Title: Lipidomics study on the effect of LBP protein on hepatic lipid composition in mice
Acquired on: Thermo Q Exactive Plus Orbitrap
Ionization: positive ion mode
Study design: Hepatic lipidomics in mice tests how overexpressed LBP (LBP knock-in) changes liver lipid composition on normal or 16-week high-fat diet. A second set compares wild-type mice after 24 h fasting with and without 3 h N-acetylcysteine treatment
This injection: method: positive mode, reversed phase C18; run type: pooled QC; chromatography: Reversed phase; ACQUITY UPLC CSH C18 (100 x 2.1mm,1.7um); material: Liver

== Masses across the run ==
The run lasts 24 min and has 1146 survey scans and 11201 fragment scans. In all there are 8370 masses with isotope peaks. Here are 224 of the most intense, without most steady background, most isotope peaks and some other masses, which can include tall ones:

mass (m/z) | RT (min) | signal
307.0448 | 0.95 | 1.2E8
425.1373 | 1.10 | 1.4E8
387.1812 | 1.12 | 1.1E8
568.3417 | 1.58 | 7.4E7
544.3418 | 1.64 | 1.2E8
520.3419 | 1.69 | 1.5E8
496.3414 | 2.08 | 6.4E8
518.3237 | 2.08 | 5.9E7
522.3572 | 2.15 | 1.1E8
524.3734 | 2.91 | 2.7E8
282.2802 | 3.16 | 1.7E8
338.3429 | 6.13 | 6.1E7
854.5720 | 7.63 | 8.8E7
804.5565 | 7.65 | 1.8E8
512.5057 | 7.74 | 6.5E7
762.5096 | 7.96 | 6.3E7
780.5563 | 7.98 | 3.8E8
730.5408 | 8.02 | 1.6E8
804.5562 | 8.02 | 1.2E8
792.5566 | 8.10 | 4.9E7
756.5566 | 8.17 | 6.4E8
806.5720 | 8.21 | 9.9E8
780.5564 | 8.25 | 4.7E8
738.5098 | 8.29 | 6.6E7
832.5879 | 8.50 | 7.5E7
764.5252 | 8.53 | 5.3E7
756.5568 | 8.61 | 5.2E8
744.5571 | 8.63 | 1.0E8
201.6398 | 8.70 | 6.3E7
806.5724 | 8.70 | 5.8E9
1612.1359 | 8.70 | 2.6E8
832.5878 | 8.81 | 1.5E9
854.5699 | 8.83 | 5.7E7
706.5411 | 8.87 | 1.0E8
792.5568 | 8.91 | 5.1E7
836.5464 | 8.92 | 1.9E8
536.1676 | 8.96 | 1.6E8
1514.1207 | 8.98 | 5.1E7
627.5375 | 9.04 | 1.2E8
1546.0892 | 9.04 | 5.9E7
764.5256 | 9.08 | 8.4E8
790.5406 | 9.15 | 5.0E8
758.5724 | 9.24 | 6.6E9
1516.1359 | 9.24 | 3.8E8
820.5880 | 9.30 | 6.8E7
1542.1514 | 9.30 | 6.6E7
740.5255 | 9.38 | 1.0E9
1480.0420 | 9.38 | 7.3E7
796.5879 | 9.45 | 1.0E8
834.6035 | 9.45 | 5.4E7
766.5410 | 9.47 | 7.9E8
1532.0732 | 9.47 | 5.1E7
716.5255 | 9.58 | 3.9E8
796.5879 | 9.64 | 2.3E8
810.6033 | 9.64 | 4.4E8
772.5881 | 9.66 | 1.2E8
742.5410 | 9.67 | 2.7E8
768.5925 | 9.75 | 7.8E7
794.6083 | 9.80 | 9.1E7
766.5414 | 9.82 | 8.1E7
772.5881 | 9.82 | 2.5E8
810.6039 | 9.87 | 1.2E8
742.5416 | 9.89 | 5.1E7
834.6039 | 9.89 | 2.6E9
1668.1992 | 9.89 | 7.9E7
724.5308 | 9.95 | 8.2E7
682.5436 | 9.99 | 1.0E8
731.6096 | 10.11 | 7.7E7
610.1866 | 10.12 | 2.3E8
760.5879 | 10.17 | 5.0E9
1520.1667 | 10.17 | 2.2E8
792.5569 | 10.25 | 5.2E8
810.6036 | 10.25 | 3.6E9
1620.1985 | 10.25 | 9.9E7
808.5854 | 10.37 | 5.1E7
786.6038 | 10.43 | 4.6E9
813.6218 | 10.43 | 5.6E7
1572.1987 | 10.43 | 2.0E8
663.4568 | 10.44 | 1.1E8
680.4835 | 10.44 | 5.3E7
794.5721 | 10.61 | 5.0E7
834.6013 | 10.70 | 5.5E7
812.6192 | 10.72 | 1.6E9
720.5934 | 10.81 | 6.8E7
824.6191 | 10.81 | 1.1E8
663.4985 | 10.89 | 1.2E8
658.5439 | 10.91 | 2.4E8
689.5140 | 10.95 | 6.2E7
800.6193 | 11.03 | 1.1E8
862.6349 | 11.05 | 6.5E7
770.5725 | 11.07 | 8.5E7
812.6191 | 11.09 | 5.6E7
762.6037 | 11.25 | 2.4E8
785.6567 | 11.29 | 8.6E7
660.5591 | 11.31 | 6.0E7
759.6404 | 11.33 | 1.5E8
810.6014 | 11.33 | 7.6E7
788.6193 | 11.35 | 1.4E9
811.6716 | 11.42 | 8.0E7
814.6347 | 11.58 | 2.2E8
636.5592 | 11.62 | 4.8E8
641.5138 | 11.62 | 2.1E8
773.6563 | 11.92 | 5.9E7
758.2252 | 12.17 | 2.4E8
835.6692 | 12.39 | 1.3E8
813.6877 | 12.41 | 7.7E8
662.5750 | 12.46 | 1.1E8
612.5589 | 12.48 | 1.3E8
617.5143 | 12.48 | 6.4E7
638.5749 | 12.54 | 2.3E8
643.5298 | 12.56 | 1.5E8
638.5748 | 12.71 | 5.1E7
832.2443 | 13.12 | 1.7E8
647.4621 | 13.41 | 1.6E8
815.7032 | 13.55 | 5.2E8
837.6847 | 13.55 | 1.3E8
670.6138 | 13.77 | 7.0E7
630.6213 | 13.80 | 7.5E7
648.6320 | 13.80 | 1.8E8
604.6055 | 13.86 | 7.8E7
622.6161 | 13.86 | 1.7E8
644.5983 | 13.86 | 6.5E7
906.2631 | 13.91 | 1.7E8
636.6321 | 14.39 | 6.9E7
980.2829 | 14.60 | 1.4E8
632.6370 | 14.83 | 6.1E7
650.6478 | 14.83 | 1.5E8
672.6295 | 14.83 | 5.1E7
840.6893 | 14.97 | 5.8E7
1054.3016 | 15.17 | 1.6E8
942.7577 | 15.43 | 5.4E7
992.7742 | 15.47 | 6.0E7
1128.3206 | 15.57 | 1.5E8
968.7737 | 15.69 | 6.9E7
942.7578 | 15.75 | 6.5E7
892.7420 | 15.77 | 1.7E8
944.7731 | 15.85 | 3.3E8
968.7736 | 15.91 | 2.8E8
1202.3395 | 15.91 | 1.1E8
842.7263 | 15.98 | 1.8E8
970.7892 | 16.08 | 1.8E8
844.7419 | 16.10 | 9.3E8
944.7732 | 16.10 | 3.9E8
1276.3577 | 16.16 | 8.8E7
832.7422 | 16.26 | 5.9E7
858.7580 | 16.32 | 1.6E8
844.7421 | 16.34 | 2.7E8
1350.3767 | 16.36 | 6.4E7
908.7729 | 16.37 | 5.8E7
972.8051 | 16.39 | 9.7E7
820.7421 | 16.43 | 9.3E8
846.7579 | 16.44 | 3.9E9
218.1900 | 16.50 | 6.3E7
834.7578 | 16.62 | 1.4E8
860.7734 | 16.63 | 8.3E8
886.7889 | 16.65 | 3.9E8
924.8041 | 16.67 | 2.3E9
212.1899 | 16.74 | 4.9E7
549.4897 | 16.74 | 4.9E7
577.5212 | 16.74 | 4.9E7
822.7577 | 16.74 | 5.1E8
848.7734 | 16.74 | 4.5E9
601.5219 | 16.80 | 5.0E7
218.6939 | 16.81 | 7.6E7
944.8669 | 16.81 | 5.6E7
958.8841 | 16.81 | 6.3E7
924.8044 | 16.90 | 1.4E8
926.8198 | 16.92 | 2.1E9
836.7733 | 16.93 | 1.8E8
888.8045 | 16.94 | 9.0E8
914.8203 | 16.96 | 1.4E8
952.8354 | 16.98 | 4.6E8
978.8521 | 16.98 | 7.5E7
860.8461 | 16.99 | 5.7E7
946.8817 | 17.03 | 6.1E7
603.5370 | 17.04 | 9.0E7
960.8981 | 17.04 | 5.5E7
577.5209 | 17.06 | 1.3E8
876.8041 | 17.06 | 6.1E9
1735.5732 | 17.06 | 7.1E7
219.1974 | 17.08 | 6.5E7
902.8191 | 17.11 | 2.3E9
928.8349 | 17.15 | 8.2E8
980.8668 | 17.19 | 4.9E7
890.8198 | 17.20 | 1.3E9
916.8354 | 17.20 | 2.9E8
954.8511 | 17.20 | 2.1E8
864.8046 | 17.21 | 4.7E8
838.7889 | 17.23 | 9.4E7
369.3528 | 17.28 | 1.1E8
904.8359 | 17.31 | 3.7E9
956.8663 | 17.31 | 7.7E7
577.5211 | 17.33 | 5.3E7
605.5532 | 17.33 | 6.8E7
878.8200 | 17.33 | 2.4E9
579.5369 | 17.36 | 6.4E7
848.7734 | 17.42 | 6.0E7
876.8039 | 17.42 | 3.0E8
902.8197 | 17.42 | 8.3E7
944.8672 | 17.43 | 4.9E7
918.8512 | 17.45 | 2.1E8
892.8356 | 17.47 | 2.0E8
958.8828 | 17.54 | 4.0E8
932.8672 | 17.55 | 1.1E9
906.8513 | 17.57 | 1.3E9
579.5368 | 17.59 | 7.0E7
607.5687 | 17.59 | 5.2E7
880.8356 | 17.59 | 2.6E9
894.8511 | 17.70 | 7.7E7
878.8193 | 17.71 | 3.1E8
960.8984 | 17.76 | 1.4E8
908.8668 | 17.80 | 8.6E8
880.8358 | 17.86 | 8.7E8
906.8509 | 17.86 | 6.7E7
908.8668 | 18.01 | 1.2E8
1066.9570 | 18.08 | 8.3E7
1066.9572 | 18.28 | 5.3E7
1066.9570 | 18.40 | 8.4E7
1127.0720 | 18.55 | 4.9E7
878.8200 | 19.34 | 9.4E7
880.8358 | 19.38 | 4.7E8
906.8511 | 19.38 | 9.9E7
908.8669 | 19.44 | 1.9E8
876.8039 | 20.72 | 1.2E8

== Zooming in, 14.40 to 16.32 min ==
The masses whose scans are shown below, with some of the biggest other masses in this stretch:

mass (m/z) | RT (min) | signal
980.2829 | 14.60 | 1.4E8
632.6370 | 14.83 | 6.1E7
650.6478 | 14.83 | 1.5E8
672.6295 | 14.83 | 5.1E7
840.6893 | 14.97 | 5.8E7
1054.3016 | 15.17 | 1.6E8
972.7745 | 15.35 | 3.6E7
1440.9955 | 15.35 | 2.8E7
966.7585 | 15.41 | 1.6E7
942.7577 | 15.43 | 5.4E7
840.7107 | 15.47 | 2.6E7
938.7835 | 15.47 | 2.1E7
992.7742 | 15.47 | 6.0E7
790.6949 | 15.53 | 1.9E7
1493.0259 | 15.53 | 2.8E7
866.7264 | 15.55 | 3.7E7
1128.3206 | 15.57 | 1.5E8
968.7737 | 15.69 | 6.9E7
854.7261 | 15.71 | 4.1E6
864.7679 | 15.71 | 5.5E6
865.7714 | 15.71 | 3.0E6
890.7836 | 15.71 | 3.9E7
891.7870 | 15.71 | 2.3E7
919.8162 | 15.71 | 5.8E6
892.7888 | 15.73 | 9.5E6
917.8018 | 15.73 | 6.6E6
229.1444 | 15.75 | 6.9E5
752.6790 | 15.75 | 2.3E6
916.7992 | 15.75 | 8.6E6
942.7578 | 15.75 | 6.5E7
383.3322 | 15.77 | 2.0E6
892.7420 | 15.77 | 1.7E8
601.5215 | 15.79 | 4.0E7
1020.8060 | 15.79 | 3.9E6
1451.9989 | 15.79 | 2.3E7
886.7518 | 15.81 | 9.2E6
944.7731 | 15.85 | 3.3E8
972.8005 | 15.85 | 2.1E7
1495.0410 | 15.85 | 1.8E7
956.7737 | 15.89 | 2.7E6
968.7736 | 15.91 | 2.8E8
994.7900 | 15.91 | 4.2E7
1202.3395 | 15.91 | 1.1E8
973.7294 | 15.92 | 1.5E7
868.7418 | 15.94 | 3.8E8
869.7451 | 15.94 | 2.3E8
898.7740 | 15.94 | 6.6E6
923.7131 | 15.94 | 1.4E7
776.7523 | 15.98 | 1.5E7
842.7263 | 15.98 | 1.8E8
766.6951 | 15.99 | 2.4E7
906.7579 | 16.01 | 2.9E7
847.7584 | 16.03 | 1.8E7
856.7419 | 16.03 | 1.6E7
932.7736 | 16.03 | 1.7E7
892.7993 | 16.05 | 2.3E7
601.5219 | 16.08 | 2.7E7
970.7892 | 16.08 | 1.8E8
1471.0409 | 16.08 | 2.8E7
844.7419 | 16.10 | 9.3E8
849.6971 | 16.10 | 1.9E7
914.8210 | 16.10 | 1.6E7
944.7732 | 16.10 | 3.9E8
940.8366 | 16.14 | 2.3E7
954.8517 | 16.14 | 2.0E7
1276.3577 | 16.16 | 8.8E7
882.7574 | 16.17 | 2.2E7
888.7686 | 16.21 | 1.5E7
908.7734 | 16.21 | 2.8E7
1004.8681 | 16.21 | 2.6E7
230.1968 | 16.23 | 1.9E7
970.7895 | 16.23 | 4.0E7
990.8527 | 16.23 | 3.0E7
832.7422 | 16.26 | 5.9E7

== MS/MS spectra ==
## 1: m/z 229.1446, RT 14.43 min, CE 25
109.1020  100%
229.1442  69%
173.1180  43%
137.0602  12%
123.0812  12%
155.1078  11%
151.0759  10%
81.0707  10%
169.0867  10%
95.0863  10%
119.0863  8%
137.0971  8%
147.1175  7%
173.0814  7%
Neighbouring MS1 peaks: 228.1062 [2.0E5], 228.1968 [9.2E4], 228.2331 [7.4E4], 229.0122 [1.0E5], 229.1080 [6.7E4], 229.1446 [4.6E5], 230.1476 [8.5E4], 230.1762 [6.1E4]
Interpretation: Ion C12H21O4+, likely [M+H]+ of C12H20O4; structure open. (p = 0.76)

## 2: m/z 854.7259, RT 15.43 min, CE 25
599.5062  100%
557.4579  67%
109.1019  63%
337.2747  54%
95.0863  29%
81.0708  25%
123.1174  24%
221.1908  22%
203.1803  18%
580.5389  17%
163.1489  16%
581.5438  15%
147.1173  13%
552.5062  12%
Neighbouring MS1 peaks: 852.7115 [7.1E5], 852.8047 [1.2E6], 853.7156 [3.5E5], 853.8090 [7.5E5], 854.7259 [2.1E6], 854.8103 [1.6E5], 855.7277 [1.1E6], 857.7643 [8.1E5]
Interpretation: Fragment formulas: 599.5062 C39H67O4+, 109.1019 C8H13+, 95.0863 C7H11+. triacylglycerol; TG 51:6; C54H92O6; [M+NH4]+.

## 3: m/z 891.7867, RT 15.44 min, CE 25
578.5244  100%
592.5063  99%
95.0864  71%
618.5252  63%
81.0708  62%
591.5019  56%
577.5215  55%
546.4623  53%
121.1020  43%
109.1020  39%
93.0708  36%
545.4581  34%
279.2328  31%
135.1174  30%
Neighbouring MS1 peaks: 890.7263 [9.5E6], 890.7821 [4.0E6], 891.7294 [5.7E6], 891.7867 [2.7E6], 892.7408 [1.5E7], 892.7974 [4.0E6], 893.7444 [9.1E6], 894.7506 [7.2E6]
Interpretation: Composition C55H104NO7+; not identified further. (p = 0.94) Likely class: Glycerolipids. What was isolated is the M+1 isotope of that ion. The spectrum may be mixed.

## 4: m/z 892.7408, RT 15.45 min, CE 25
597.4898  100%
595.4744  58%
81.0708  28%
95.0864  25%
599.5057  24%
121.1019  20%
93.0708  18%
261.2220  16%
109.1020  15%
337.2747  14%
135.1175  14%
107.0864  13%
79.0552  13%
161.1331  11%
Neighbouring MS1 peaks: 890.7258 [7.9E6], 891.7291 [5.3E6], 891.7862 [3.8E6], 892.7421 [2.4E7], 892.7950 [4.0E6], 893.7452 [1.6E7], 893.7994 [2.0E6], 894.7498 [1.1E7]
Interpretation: Fragments: 599.5057 C39H67O4+, 595.4744 C39H63O4+, 95.0864 C7H11+, 81.0708 C6H9+. Level 3: TG 54:8 | C57H94O6 | [M+NH4]+.

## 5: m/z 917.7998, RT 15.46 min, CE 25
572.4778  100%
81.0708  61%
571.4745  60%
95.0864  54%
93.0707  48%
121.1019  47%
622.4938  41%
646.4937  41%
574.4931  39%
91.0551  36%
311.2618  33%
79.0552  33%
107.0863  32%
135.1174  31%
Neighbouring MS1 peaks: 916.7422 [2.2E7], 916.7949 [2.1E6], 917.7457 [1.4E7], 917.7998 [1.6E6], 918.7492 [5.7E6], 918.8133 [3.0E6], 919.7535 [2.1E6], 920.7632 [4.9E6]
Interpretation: Ion formula probably C57H106NO7+. What was isolated is the M+1 isotope of that ion. (p = 0.75) The spectrum may be mixed.

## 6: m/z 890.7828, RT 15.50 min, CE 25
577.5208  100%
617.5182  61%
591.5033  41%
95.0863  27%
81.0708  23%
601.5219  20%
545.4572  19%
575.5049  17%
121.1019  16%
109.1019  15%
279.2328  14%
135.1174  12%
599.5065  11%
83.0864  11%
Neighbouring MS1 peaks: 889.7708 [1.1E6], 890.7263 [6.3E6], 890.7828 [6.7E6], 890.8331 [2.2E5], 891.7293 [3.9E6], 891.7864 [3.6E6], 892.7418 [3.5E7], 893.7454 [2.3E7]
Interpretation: Assigned ions: 617.5182 C39H69O5+, 591.5033 C37H67O5+, 95.0863 C7H11+, 81.0708 C6H9+. Composition C55H104NO7+; not identified further. (p = 0.99) Likely class: Glycerolipids.

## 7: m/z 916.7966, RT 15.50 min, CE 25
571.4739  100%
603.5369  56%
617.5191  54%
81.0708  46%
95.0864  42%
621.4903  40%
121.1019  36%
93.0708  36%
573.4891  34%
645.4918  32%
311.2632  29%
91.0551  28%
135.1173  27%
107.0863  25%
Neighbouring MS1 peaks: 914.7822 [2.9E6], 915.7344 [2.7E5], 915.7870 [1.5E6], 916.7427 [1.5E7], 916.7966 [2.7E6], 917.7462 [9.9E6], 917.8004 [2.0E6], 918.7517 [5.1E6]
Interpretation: Assigned product ions: 617.5191 C39H69O5+, 603.5369 C39H71O4+. Ion formula probably C57H106NO7+. (p = 0.74) The spectrum may be mixed.

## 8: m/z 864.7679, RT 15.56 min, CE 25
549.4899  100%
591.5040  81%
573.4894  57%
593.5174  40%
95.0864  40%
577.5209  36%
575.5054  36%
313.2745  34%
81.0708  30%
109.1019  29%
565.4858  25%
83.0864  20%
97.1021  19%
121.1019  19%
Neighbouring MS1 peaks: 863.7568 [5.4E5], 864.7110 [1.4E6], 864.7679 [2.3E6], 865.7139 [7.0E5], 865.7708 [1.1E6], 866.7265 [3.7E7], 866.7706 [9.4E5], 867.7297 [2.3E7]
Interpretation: Assigned product ions: 593.5174 C37H69O5+, 591.5040 C37H67O5+, 549.4899 C35H65O4+, 95.0864 C7H11+. Ion formula probably C53H102NO7+.

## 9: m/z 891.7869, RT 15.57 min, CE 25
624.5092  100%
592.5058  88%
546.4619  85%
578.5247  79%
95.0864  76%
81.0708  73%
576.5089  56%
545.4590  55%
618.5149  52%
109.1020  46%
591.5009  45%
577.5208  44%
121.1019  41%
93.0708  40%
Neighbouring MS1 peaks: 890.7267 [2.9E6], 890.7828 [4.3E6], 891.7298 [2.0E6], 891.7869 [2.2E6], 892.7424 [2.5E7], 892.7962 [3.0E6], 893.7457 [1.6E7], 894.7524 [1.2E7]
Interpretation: Composition C55H104NO7+; not identified further. (p = 0.94) Likely class: Glycerolipids. What was isolated is the M+1 isotope of that ion.

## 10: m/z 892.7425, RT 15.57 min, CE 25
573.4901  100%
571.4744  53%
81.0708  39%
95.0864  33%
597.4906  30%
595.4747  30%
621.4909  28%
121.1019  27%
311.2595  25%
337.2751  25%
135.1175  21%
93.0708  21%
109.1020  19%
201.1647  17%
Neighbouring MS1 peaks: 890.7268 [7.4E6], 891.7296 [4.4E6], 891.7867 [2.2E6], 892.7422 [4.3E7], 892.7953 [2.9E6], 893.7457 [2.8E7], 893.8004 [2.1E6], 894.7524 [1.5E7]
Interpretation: Assigned ions: 597.4906 C39H65O4+, 595.4747 C39H63O4+, 573.4901 C37H65O4+, 571.4744 C37H63O4+, 95.0864 C7H11+, 81.0708 C6H9+. Level 3: TG 54:8 | C57H94O6 | [M+NH4]+. Sum composition; the individual chains are not resolved.

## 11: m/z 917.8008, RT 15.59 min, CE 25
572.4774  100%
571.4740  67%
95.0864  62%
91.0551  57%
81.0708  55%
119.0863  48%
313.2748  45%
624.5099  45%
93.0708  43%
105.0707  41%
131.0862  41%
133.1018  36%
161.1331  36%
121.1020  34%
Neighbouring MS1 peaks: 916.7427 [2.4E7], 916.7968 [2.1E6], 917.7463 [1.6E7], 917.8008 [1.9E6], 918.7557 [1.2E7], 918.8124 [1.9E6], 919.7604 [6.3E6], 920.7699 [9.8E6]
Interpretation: Ion formula probably C57H106NO7+. What was isolated is the M+1 isotope of that ion. (p = 0.76) The spectrum may be mixed.

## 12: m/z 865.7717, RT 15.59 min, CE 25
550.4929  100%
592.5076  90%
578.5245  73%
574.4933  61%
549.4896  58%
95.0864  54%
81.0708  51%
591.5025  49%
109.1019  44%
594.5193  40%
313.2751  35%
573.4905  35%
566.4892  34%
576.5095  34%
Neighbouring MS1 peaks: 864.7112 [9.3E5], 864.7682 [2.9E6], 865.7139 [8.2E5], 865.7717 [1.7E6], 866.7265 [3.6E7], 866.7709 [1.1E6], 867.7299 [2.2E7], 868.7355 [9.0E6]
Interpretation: Composition C53H102NO7+; not identified further. What was isolated is the M+1 isotope of that ion.

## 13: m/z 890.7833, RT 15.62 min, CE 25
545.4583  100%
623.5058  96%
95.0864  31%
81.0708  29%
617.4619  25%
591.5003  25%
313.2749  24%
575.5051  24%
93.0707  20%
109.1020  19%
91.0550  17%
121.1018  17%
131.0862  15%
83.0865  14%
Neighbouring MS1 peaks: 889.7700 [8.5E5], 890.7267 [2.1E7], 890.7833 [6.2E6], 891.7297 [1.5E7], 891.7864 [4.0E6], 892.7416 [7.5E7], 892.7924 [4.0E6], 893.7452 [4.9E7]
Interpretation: Composition C55H104NO7+; not identified further. (p = 0.94) Likely class: Glycerolipids. A better scan would help confirm this. The spectrum may be mixed.

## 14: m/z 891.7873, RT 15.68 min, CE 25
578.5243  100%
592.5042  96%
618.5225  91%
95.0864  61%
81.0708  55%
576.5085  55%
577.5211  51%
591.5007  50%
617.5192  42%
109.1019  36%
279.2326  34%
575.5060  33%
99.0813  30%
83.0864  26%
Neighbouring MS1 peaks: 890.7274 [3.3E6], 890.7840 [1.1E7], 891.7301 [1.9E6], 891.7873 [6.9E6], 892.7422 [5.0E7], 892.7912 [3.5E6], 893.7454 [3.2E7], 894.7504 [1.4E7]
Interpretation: Composition C55H104NO7+; not identified further. (p = 0.94) Likely class: Glycerolipids. What was isolated is the M+1 isotope of that ion.

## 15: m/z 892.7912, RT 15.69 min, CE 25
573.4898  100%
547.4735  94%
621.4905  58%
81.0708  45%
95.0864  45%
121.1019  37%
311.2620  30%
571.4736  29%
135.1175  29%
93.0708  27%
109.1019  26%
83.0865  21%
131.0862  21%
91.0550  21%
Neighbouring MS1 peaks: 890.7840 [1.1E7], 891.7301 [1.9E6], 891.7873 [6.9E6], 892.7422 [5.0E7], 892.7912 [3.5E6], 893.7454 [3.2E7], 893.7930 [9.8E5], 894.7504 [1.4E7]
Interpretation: Ion formula probably C55H104NO7+. (p = 0.88) Likely class: Glycerolipids. What was isolated is the M+2 isotope of that ion. The spectrum may be mixed.

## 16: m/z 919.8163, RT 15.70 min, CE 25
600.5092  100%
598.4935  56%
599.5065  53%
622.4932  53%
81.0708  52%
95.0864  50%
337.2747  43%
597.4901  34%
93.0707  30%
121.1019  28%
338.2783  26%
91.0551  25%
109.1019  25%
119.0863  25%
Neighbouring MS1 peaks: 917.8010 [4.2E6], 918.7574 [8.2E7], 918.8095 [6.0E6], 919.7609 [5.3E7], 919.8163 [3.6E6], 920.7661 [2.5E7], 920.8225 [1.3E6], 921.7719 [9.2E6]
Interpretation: Ion formula probably C57H108NO7+. What was isolated is the M+1 isotope of that ion. (p = 0.80) The spectrum may be mixed.

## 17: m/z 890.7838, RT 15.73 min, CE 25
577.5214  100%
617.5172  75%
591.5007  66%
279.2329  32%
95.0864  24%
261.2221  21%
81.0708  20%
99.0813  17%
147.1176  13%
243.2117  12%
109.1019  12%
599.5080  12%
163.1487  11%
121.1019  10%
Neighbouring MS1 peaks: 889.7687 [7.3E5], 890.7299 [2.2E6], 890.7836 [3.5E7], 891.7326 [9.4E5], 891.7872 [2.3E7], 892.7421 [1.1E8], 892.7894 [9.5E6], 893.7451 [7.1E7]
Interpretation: Assigned ions: 617.5172 C39H69O5+, 591.5007 C37H67O5+, 577.5214 C37H69O4+, 279.2329 C18H31O2+. Ion formula probably C55H104NO7+.

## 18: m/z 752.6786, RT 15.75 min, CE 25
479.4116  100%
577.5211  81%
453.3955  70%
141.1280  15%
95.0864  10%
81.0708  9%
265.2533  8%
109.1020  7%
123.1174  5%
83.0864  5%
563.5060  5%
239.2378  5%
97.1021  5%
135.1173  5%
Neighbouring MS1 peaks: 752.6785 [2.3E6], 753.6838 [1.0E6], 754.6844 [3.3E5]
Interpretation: Assigned ions: 577.5211 C37H69O4+, 479.4116 C30H55O4+. [M+NH4]+ of TG 43:1, C46H86O6 (rule-based lipid annotation).

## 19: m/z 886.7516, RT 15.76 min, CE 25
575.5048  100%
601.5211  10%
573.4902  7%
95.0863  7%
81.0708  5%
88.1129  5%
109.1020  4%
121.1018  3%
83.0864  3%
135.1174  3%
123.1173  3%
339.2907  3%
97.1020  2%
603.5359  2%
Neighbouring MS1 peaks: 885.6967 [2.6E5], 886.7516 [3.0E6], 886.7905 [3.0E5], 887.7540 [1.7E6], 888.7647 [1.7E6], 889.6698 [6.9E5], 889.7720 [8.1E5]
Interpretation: Composition C53H101NNaO7+; not identified further. Another ion of the same compound would help confirm this. (p = 0.96)

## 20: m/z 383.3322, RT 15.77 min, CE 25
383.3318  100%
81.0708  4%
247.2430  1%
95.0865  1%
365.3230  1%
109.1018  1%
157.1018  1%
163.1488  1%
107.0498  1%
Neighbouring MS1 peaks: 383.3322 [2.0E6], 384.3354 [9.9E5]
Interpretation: Peaks explained: 365.3230 C27H41+, 247.2430 C18H31+, 95.0865 C7H11+, 81.0708 C6H9+. Composition C27H43O+; not identified further. (p = 1.00) Likely class: Steroids and steroid derivatives.

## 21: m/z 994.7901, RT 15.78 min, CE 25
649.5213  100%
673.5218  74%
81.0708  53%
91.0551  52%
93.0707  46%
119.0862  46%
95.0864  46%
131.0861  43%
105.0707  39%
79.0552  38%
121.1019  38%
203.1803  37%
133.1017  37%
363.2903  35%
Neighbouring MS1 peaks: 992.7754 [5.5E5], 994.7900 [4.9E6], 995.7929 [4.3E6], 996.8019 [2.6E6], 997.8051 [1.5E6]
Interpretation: Assigned ions: 673.5218 C45H69O4+, 91.0551 C7H7+, 81.0708 C6H9+. triacylglycerol; TG 62:13; C65H100O6; [M+NH4]+.

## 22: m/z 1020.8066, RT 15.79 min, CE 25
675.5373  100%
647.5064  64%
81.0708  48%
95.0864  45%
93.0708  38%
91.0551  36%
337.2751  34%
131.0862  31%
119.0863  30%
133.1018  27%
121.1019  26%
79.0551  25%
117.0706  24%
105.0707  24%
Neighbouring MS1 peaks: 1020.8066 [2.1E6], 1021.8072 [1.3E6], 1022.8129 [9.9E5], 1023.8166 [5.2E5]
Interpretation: Assigned product ions: 675.5373 C45H71O4+, 647.5064 C43H67O4+, 81.0708 C6H9+. Ion C67H106NO6+, likely [M+NH4]+ of C67H102O6; structure open. (p = 0.93) Likely class: Glycerolipids.

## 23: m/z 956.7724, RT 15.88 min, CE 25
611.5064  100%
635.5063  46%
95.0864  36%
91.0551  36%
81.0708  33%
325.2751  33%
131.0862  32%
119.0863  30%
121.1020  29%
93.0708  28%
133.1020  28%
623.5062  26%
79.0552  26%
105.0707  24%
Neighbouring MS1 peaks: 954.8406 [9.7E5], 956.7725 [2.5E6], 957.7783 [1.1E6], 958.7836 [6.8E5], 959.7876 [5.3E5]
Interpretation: Assigned product ions: 635.5063 C42H67O4+, 611.5064 C40H67O4+, 325.2751 C20H37O3+, 95.0864 C7H11+, 91.0551 C7H7+, 81.0708 C6H9+. Composition C62H102NO6+; not identified further. (p = 0.98) Likely class: Glycerolipids.

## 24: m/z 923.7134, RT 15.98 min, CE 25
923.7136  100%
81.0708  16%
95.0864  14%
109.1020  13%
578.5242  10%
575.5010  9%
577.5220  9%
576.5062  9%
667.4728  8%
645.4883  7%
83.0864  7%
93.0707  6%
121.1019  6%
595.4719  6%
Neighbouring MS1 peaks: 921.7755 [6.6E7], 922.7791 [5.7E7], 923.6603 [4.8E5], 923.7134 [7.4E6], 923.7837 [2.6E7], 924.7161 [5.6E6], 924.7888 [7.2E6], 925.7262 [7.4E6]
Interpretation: Ion C59H96NaO6+, likely [M+Na]+ of C59H96O6; structure open. (p = 0.87) Likely class: Glycerolipids. A better scan would help confirm this. The spectrum may be mixed.

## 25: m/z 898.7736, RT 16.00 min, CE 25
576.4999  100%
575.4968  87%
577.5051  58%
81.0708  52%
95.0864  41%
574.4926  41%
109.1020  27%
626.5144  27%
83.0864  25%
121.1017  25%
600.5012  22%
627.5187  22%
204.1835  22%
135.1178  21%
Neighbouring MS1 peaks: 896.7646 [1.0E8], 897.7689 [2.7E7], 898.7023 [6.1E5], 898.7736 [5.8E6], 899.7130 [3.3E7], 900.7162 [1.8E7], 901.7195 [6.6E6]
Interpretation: By mass alone: 121.1017 C9H13+, 109.1020 C8H13+, 95.0864 C7H11+, 83.0864 C6H11+, 81.0708 C6H9+. No confident formula. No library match.

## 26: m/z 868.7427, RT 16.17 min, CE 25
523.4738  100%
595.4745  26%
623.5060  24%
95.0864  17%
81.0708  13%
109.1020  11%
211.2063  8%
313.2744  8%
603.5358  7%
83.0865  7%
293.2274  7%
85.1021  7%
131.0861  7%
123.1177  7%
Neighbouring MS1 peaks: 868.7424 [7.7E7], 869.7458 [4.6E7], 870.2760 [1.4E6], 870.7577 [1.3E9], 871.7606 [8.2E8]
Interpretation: Peaks explained: 623.5060 C41H67O4+, 595.4745 C39H63O4+, 95.0864 C7H11+. [M+NH4]+ of TG 52:6, C55H94O6 (rule-based lipid annotation).

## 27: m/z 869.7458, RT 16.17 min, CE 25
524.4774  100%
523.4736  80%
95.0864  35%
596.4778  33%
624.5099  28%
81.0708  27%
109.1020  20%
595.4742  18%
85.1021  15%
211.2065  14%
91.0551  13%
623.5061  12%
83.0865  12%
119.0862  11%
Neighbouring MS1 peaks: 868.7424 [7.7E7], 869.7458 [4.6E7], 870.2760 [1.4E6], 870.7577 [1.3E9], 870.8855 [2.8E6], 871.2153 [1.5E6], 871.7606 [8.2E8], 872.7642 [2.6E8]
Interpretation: Composition C55H98NO6+; not identified further. What was isolated is the M+1 isotope of that ion.

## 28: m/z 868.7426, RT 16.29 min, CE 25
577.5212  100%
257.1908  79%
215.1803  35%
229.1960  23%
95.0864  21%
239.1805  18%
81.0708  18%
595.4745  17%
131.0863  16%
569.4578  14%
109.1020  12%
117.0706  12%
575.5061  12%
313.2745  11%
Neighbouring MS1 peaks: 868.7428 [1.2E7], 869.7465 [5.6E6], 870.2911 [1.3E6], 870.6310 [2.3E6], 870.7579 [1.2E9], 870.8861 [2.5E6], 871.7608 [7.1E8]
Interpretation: Fragment formulas: 577.5212 C37H69O4+, 215.1803 C16H23+. [M+NH4]+ of TG 52:6, C55H94O6 (rule-based lipid annotation).

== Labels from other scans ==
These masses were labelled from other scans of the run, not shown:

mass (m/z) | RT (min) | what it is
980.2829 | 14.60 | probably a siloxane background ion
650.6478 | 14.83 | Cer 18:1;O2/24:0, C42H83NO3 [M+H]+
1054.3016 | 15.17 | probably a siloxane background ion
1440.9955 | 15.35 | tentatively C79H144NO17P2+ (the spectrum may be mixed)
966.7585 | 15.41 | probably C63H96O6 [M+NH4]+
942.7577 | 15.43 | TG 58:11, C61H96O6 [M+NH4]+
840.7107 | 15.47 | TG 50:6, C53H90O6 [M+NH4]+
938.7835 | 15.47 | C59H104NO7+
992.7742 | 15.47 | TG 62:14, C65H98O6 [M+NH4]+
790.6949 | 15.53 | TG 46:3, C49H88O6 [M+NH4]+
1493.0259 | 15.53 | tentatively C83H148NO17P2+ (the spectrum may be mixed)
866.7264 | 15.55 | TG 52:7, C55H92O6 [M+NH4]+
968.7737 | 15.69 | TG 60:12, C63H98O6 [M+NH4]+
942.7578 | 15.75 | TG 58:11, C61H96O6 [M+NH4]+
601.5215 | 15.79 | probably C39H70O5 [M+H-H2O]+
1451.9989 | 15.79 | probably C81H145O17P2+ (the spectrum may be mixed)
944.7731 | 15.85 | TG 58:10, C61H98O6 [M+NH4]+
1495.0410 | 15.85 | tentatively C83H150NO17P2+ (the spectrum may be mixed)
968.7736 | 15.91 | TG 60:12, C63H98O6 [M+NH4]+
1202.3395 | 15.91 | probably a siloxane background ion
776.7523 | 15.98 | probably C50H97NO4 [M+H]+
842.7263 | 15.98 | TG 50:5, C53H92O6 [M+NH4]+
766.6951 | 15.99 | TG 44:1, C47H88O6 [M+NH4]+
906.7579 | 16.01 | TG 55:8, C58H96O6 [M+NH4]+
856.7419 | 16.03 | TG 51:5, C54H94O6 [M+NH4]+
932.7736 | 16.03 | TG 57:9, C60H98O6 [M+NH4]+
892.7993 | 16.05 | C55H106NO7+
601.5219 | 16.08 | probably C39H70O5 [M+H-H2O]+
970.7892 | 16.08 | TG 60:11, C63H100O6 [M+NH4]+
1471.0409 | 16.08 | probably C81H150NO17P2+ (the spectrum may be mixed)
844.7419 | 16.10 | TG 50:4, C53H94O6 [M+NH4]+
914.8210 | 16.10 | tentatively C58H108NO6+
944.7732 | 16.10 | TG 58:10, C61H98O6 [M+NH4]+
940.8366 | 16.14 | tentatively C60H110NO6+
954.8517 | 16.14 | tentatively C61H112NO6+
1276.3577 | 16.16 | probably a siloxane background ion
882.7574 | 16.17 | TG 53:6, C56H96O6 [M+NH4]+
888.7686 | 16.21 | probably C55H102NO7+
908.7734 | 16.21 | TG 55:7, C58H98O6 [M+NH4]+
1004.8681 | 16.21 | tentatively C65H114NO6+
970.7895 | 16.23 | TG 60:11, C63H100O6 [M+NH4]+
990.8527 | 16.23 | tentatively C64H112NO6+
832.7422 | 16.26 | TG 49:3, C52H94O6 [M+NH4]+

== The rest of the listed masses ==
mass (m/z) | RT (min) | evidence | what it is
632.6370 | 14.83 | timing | probably [M+H-H2O]+ of the molecule that gives 650.6478 (Cer 18:1;O2/24:0)
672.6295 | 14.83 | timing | probably [M+Na]+ of the molecule that gives 650.6478 (Cer 18:1;O2/24:0)
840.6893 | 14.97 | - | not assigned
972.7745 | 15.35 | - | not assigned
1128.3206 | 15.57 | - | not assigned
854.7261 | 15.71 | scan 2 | TG 51:6, C54H92O6 [M+NH4]+
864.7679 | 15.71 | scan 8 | tentatively C53H102NO7+
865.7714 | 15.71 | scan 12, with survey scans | probably an isotope peak of 864.7679
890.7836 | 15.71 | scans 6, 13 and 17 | C55H104NO7+
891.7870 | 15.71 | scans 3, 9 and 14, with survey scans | probably an isotope peak of 890.7836
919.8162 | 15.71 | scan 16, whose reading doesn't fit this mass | not assigned
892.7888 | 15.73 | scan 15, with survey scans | probably an isotope peak of 890.7836
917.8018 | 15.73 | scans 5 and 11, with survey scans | probably an isotope peak of 916.7992
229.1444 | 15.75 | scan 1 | probably C12H20O4 [M+H]+
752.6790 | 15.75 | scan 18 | TG 43:1, C46H86O6 [M+NH4]+
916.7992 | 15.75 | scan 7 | tentatively C57H106NO7+ (the spectrum may be mixed)
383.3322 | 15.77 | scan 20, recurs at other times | C27H43O+ (perhaps background, or a peak's tail)
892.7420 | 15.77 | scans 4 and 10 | TG 54:8, C57H94O6 [M+NH4]+
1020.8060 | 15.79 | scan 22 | probably C67H102O6 [M+NH4]+
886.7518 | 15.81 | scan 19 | probably C53H101NNaO7+
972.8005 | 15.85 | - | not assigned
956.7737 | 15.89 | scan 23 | C62H102NO6+
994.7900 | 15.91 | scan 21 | TG 62:13, C65H100O6 [M+NH4]+
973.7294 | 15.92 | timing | probably [M+Na]+ of the molecule that gives 968.7736 (TG 60:12)
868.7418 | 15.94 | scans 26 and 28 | TG 52:6, C55H94O6 [M+NH4]+
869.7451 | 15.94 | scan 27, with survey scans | probably an isotope peak of 868.7418
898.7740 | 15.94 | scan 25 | not assigned
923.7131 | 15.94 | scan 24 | probably C59H96O6 [M+Na]+ (the spectrum may be mixed)
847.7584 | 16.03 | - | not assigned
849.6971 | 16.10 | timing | probably [M+Na]+ of the molecule that gives 844.7419 (TG 50:4)
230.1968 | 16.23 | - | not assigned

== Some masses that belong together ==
- At 14.83 min, 3 masses probably come from one molecule, Cer 18:1;O2/24:0 (C42H83NO3): 650.6478 [M+H]+, 672.6295 [M+Na]+ and 632.6370 [M+H-H2O]+.
- At 15.91 min, 2 masses probably come from one molecule, TG 60:12 (C63H98O6): 968.7736 [M+NH4]+ and 973.7294 [M+Na]+.
- At 16.10 min, 2 masses probably come from one molecule, TG 50:4 (C53H94O6): 844.7419 [M+NH4]+ and 849.6971 [M+Na]+.